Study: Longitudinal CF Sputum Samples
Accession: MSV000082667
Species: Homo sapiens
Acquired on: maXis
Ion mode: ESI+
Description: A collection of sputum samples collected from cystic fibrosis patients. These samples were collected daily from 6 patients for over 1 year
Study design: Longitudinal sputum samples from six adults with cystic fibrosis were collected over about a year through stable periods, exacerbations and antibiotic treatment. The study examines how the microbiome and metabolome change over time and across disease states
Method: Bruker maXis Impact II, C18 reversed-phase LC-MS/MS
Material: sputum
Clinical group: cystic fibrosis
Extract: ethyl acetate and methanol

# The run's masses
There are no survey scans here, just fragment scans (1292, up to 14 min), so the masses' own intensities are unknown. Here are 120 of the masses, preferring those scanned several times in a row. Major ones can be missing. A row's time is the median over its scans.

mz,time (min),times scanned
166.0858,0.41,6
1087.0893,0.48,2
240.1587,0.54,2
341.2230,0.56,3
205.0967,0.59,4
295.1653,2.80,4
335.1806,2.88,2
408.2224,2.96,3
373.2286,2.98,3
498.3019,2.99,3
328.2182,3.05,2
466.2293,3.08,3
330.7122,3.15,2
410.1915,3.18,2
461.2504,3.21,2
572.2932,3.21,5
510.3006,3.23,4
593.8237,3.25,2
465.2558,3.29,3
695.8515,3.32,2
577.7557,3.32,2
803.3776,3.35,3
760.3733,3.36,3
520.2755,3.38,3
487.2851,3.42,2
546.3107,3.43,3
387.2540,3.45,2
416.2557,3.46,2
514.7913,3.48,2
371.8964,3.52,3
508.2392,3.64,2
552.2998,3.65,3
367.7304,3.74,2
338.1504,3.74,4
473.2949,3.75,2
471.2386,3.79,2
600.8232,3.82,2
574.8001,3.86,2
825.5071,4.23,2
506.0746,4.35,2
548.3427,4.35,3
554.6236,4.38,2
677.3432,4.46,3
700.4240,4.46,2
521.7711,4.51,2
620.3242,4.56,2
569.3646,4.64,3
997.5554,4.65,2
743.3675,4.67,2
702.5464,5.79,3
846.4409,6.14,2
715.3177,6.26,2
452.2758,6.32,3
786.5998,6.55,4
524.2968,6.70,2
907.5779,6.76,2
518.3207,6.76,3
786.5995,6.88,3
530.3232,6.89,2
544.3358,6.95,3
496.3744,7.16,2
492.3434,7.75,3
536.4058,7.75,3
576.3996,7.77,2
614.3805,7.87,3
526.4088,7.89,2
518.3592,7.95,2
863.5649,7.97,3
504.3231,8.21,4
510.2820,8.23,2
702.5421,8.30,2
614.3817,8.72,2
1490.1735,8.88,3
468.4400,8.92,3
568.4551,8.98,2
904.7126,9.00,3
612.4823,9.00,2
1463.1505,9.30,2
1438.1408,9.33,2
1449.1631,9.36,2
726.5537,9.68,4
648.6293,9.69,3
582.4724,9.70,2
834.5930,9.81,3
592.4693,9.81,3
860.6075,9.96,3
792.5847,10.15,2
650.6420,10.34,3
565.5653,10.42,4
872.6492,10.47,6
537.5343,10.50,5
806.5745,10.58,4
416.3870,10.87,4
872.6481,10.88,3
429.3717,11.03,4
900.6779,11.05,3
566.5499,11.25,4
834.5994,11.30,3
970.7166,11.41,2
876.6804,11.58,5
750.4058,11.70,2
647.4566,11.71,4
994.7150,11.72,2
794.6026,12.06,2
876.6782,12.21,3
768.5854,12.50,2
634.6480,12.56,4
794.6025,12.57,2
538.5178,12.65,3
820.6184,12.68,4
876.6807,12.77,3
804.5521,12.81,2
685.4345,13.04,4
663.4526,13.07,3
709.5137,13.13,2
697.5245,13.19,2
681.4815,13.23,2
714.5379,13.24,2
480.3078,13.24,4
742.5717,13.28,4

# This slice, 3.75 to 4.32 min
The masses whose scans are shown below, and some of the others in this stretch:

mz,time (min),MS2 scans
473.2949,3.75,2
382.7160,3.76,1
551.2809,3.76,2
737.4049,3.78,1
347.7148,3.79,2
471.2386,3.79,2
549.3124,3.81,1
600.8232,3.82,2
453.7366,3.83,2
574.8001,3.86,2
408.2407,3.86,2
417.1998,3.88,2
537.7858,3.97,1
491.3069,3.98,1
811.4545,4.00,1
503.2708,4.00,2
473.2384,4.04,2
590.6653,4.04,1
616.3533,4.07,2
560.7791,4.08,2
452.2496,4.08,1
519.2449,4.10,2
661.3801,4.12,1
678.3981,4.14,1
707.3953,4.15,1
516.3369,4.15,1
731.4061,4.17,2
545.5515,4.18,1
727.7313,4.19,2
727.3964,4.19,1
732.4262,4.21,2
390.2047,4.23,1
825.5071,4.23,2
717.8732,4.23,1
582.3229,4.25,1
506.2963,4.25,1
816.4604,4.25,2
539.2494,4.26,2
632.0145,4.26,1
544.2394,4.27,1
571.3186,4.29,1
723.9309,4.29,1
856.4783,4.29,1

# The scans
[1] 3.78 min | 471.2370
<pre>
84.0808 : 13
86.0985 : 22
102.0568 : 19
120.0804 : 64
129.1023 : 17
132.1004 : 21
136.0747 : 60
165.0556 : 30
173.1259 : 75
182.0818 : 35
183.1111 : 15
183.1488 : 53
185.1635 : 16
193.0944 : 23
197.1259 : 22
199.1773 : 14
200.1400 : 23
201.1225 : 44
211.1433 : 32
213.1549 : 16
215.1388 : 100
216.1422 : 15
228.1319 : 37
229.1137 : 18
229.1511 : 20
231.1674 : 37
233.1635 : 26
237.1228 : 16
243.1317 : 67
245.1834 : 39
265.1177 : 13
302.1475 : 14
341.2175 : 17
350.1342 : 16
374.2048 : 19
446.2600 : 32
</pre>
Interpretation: Fragments with one fitting formula: 129.1023 C6H13N2O+, 120.0804 C8H10N+, 84.0808 C5H10N+. Possible markers: 120.0804 (phenylalanine immonium). No confident formula. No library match.

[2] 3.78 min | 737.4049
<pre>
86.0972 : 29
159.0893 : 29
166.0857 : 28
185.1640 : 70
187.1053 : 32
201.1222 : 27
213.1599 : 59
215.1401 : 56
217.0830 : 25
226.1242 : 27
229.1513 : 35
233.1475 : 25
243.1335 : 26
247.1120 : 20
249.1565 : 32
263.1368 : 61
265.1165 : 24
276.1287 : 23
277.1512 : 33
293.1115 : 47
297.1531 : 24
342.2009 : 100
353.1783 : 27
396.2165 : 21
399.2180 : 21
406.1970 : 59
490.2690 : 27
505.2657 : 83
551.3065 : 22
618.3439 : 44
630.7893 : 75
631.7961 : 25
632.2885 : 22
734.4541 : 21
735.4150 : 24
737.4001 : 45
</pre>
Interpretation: Likely formula C35H56N6O11 ([M+H]+, ion C35H57N6O11+). A better scan would help confirm this. Confidence 0.88.
Peak assignments: m/z 737.4001 C35H57N6O11+ (precursor) | m/z 618.3439 C28H50N4O11+• | m/z 551.3065 C27H43N4O8+ | m/z 490.2690 C17H40N5O11+ | m/z 399.2180 C13H31N6O8+ | m/z 342.2009 C16H28N3O5+ | m/z 297.1531 C12H25O8+ | m/z 293.1115 C14H17N2O5+ | m/z 276.1287 C9H18N5O5+ | m/z 265.1165 C13H17N2O4+ | m/z 263.1368 C12H17N5O2+• | m/z 217.0830 C9H9N6O+ | m/z 215.1401 C13H17N3+• | m/z 213.1599 C11H21N2O2+ | m/z 201.1222 C9H17N2O3+ | m/z 185.1640 C10H21N2O+ | m/z 166.0857 C9H12NO2+

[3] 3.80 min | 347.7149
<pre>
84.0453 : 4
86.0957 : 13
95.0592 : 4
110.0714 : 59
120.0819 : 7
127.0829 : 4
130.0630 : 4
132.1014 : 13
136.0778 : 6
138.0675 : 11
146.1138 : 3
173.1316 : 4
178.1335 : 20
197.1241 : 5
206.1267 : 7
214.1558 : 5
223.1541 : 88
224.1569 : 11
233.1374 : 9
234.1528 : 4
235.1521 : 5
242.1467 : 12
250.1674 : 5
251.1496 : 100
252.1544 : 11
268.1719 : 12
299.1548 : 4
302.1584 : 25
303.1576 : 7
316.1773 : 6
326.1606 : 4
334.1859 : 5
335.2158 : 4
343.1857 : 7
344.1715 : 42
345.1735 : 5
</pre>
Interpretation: Fragments with one fitting formula: 132.1014 C6H14NO2+, 86.0957 C5H12N+. No confident formula. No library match.

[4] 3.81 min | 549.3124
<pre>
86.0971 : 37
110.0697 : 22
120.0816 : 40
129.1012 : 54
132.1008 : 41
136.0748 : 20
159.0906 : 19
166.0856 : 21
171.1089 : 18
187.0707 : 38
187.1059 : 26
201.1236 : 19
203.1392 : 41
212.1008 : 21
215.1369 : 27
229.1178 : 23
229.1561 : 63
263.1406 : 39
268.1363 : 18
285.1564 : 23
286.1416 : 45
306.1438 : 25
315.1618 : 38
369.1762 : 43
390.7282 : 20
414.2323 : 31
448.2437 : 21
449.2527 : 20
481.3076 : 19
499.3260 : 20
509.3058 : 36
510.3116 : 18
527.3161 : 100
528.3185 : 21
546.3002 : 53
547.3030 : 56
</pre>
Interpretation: Fragments with one fitting formula: 159.0906 C10H11N2+, 136.0748 C8H10NO+. Possible markers: 159.0906 (tryptophan immonium), 136.0748 (tyrosine immonium). No confident formula. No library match.

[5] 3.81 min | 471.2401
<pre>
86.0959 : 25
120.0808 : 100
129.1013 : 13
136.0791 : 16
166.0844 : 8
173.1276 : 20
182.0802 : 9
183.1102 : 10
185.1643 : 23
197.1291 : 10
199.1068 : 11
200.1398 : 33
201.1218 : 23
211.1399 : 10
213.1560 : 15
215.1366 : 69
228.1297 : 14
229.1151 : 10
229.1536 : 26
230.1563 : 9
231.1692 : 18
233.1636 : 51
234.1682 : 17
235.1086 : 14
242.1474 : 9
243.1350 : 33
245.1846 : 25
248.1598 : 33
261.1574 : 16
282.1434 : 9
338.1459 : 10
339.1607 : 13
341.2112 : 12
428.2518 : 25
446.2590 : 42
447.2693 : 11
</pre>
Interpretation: Fragments with one fitting formula: 173.1276 C8H17N2O2+, 120.0808 C8H10N+, 86.0959 C5H12N+. Possible markers: 120.0808 (phenylalanine immonium), 86.0959 (leucine or isoleucine immonium). No confident formula. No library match.

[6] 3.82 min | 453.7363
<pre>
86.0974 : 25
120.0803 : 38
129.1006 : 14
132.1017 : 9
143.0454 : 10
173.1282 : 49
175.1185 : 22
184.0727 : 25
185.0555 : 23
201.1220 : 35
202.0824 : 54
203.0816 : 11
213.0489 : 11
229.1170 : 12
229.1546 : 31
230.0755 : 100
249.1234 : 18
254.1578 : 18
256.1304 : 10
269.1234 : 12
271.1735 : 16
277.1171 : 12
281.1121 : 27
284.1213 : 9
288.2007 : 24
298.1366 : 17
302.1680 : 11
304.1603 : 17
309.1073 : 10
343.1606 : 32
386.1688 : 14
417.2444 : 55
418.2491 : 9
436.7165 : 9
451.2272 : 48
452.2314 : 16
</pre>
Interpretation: Fragments with one fitting formula: 173.1282 C8H17N2O2+, 132.1017 C6H14NO2+, 120.0803 C8H10N+. Possible markers: 120.0803 (phenylalanine immonium). No confident formula. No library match.

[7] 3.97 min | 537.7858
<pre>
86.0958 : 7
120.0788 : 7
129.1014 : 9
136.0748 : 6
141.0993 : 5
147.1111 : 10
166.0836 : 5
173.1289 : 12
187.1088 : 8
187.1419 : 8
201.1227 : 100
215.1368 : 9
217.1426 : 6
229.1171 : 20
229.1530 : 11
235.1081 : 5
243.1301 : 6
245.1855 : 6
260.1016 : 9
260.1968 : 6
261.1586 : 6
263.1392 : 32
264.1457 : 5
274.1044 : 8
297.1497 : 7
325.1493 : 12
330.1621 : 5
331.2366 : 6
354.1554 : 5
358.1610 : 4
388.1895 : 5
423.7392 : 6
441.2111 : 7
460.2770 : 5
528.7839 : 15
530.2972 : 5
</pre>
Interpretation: Fragments with one fitting formula: 136.0748 C8H10NO+, 129.1014 C6H13N2O+, 86.0958 C5H12N+. No confident formula. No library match.

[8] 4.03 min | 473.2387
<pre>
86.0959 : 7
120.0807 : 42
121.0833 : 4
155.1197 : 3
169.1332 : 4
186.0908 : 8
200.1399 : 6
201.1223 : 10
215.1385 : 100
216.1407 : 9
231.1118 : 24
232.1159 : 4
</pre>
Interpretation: The ion is C24H33N4O6+. Confidence 0.93.
Peak assignments: m/z 231.1118 C13H15N2O2+ | m/z 215.1385 C10H19N2O3+ | m/z 201.1223 C9H17N2O3+ | m/z 186.0908 C12H12NO+ | m/z 120.0807 C8H10N+ | m/z 86.0959 C5H12N+

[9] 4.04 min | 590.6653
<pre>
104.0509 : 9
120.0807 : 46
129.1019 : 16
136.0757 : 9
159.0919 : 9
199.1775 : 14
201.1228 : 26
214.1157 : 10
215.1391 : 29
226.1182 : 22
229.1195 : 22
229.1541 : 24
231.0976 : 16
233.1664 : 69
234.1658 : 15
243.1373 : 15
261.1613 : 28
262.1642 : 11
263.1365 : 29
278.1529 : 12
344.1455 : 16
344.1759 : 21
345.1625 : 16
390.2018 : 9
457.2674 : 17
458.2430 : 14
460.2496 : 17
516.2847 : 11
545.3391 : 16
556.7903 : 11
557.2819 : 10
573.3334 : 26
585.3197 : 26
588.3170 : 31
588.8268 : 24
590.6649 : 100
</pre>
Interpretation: Fragments with one fitting formula: 136.0757 C8H10NO+, 129.1019 C6H13N2O+, 120.0807 C8H10N+. Possible markers: 120.0807 (phenylalanine immonium). No confident formula. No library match.

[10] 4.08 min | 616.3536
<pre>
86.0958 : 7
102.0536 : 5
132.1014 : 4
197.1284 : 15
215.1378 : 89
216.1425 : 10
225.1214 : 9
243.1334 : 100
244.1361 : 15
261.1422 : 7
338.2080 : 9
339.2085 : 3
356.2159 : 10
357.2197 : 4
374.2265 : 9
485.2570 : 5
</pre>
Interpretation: Likely formula C28H49N5O10 ([M+H]+, ion C28H50N5O10+). Confidence 0.98.
Peak assignments: m/z 374.2265 C17H32N3O6+ | m/z 356.2159 C17H30N3O5+ | m/z 243.1334 C11H19N2O4+ | m/z 215.1378 C10H19N2O3+ | m/z 197.1284 C10H17N2O2+ | m/z 86.0958 C5H12N+

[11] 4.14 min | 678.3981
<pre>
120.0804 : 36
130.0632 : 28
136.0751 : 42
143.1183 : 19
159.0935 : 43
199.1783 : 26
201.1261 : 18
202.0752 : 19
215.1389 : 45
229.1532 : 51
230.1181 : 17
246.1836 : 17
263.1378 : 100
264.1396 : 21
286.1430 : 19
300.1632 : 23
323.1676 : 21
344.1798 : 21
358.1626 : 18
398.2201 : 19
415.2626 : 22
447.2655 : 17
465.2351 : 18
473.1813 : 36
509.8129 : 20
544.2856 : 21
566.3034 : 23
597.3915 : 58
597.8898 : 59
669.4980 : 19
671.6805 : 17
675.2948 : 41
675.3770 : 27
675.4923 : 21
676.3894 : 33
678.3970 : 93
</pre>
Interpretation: Fragments with one fitting formula: 136.0751 C8H10NO+, 120.0804 C8H10N+. Possible markers: 136.0751 (tyrosine immonium), 120.0804 (phenylalanine immonium). No confident formula. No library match.

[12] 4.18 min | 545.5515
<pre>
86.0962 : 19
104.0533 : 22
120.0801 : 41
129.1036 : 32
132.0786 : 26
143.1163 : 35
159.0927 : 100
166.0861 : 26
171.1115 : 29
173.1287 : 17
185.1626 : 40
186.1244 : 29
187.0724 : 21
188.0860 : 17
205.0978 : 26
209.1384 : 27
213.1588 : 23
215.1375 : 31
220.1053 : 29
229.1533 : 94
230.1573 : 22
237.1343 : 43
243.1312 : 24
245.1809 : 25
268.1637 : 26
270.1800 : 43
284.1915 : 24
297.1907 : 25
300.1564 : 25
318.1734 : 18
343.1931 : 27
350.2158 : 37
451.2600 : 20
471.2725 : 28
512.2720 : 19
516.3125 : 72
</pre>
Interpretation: Fragments with one fitting formula: 166.0861 C9H12NO2+, 120.0801 C8H10N+, 86.0962 C5H12N+. Possible markers: 120.0801 (phenylalanine immonium), 86.0962 (leucine or isoleucine immonium). No confident formula. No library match.

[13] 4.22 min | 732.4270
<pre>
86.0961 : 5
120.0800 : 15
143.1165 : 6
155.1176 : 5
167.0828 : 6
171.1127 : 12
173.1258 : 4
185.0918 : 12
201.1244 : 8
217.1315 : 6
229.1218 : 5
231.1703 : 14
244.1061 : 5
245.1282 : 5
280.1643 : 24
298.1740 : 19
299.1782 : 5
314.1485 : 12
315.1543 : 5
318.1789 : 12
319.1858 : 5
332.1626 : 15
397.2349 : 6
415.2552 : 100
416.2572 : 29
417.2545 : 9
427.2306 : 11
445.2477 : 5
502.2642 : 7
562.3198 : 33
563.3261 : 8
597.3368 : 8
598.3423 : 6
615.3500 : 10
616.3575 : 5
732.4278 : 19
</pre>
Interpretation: Likely formula C36H57N7O9 ([M+H]+, ion C36H58N7O9+). Confidence 0.90.
Peak assignments: m/z 732.4278 C36H58N7O9+ (precursor) | m/z 598.3423 C28H48N5O9+ | m/z 597.3368 C31H45N6O6+ | m/z 562.3198 C28H44N5O7+ | m/z 502.2642 C25H36N5O6+ | m/z 427.2306 C22H35O8+ | m/z 417.2545 C15H37N4O9+ | m/z 332.1626 C22H22NO2+ | m/z 318.1789 C15H22N6O2+• | m/z 314.1485 C17H20N3O3+ | m/z 298.1740 C12H22N6O3+• | m/z 280.1643 C14H22N3O3+ | m/z 245.1282 C14H17N2O2+ | m/z 231.1703 C11H23N2O3+ | m/z 229.1218 C15H17O2+ | m/z 185.0918 C8H13N2O3+ | m/z 171.1127 C8H15N2O2+ | m/z 155.1176 C8H15N2O+ | m/z 120.0800 C8H10N+ | m/z 86.0961 C5H12N+

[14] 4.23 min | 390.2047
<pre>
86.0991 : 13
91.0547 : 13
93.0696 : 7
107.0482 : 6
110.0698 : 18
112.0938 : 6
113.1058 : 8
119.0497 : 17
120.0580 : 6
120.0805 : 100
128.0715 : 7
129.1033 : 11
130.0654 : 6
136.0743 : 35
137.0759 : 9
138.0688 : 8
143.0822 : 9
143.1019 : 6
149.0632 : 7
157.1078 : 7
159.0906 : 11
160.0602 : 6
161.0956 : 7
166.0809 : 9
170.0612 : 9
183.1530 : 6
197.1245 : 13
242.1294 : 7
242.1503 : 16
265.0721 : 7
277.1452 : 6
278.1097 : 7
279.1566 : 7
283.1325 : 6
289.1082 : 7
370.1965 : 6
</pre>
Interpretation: Fragments with one fitting formula: 160.0602 C6H10NO4+, 159.0906 C10H11N2+, 157.1078 C6H13N4O+, 120.0805 C8H10N+, 93.0696 C7H9+. Possible markers: 120.0805 (phenylalanine immonium). No confident formula. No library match.

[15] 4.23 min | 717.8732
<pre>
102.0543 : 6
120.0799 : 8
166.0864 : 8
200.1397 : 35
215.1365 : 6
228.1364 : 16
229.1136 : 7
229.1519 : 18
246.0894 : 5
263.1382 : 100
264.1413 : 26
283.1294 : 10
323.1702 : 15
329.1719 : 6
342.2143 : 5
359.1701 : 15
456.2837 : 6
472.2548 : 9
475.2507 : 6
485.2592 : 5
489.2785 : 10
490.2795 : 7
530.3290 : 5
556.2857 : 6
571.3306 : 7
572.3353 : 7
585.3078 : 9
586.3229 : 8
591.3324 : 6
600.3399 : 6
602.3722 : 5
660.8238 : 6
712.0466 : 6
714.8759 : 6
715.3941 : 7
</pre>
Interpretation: Fragments with one fitting formula: 120.0799 C8H10N+, 102.0543 C4H8NO2+. No confident formula. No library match.

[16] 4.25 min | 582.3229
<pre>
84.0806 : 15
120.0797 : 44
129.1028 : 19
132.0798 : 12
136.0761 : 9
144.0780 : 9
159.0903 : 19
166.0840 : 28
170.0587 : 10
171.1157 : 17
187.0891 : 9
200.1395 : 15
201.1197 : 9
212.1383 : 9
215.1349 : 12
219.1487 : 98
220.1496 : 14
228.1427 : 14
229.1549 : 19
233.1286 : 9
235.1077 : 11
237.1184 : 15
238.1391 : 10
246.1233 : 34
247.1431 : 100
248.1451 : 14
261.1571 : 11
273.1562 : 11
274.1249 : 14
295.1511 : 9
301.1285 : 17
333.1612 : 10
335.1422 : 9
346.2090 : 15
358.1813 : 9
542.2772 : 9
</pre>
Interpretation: Fragments with one fitting formula: 171.1157 C13H15+, 132.0798 C9H10N+, 84.0806 C5H10N+. Possible markers: 84.0806 (lysine or pipecolate immonium). No confident formula. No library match.

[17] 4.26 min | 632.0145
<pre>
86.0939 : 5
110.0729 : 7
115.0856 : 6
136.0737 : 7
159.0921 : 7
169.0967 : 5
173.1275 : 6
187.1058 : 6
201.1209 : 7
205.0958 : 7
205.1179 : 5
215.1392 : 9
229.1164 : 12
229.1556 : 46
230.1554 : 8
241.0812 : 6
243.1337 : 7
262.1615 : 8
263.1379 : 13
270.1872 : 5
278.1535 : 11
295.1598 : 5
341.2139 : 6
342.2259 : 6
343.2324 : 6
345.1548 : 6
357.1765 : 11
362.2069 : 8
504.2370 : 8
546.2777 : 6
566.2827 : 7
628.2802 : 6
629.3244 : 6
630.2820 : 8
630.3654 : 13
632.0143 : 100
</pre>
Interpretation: Fragments with one fitting formula: 173.1275 C8H17N2O2+, 169.0967 C8H13N2O2+. No confident formula. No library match.

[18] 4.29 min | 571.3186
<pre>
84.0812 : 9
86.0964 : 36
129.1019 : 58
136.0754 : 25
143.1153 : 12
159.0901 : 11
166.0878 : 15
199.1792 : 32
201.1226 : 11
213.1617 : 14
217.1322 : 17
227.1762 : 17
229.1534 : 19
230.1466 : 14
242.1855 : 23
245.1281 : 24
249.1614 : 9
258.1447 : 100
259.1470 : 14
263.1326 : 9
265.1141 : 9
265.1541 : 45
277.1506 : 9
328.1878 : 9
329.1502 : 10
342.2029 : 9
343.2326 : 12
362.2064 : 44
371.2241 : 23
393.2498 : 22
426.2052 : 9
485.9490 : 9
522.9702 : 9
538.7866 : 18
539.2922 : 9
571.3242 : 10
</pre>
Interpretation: Fragments with one fitting formula: 136.0754 C8H10NO+, 129.1019 C6H13N2O+, 86.0964 C5H12N+. Possible markers: 136.0754 (tyrosine immonium), 86.0964 (leucine or isoleucine immonium). No confident formula. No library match.

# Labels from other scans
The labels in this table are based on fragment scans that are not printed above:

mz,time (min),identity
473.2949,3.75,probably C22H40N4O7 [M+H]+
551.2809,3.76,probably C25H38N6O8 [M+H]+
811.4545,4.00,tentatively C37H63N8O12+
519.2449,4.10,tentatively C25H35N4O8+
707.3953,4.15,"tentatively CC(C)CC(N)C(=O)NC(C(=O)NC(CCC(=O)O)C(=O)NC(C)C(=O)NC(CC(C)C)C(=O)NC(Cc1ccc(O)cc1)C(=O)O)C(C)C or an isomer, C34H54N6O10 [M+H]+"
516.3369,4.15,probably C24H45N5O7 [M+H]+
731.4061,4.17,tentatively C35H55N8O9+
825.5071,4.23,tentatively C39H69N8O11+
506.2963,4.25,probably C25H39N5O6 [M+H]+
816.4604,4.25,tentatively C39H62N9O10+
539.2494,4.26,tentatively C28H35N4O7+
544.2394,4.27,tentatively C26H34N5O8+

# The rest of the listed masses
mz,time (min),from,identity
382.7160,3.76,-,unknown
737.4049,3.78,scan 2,probably C35H56N6O11 [M+H]+
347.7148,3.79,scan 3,unknown
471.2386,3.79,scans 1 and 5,unknown
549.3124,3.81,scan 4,unknown
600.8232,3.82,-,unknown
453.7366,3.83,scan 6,unknown
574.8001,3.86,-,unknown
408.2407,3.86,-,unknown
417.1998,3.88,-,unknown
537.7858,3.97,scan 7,unknown
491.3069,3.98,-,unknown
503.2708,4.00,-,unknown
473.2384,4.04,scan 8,C24H33N4O6+
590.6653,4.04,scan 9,unknown
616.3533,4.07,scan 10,probably C28H49N5O10 [M+H]+
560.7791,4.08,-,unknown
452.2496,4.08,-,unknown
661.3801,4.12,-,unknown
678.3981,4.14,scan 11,unknown
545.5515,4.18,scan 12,unknown
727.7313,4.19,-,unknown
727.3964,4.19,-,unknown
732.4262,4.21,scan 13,probably C36H57N7O9 [M+H]+
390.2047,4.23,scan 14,unknown
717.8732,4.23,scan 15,unknown
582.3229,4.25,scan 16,unknown
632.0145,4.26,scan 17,unknown
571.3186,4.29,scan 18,unknown
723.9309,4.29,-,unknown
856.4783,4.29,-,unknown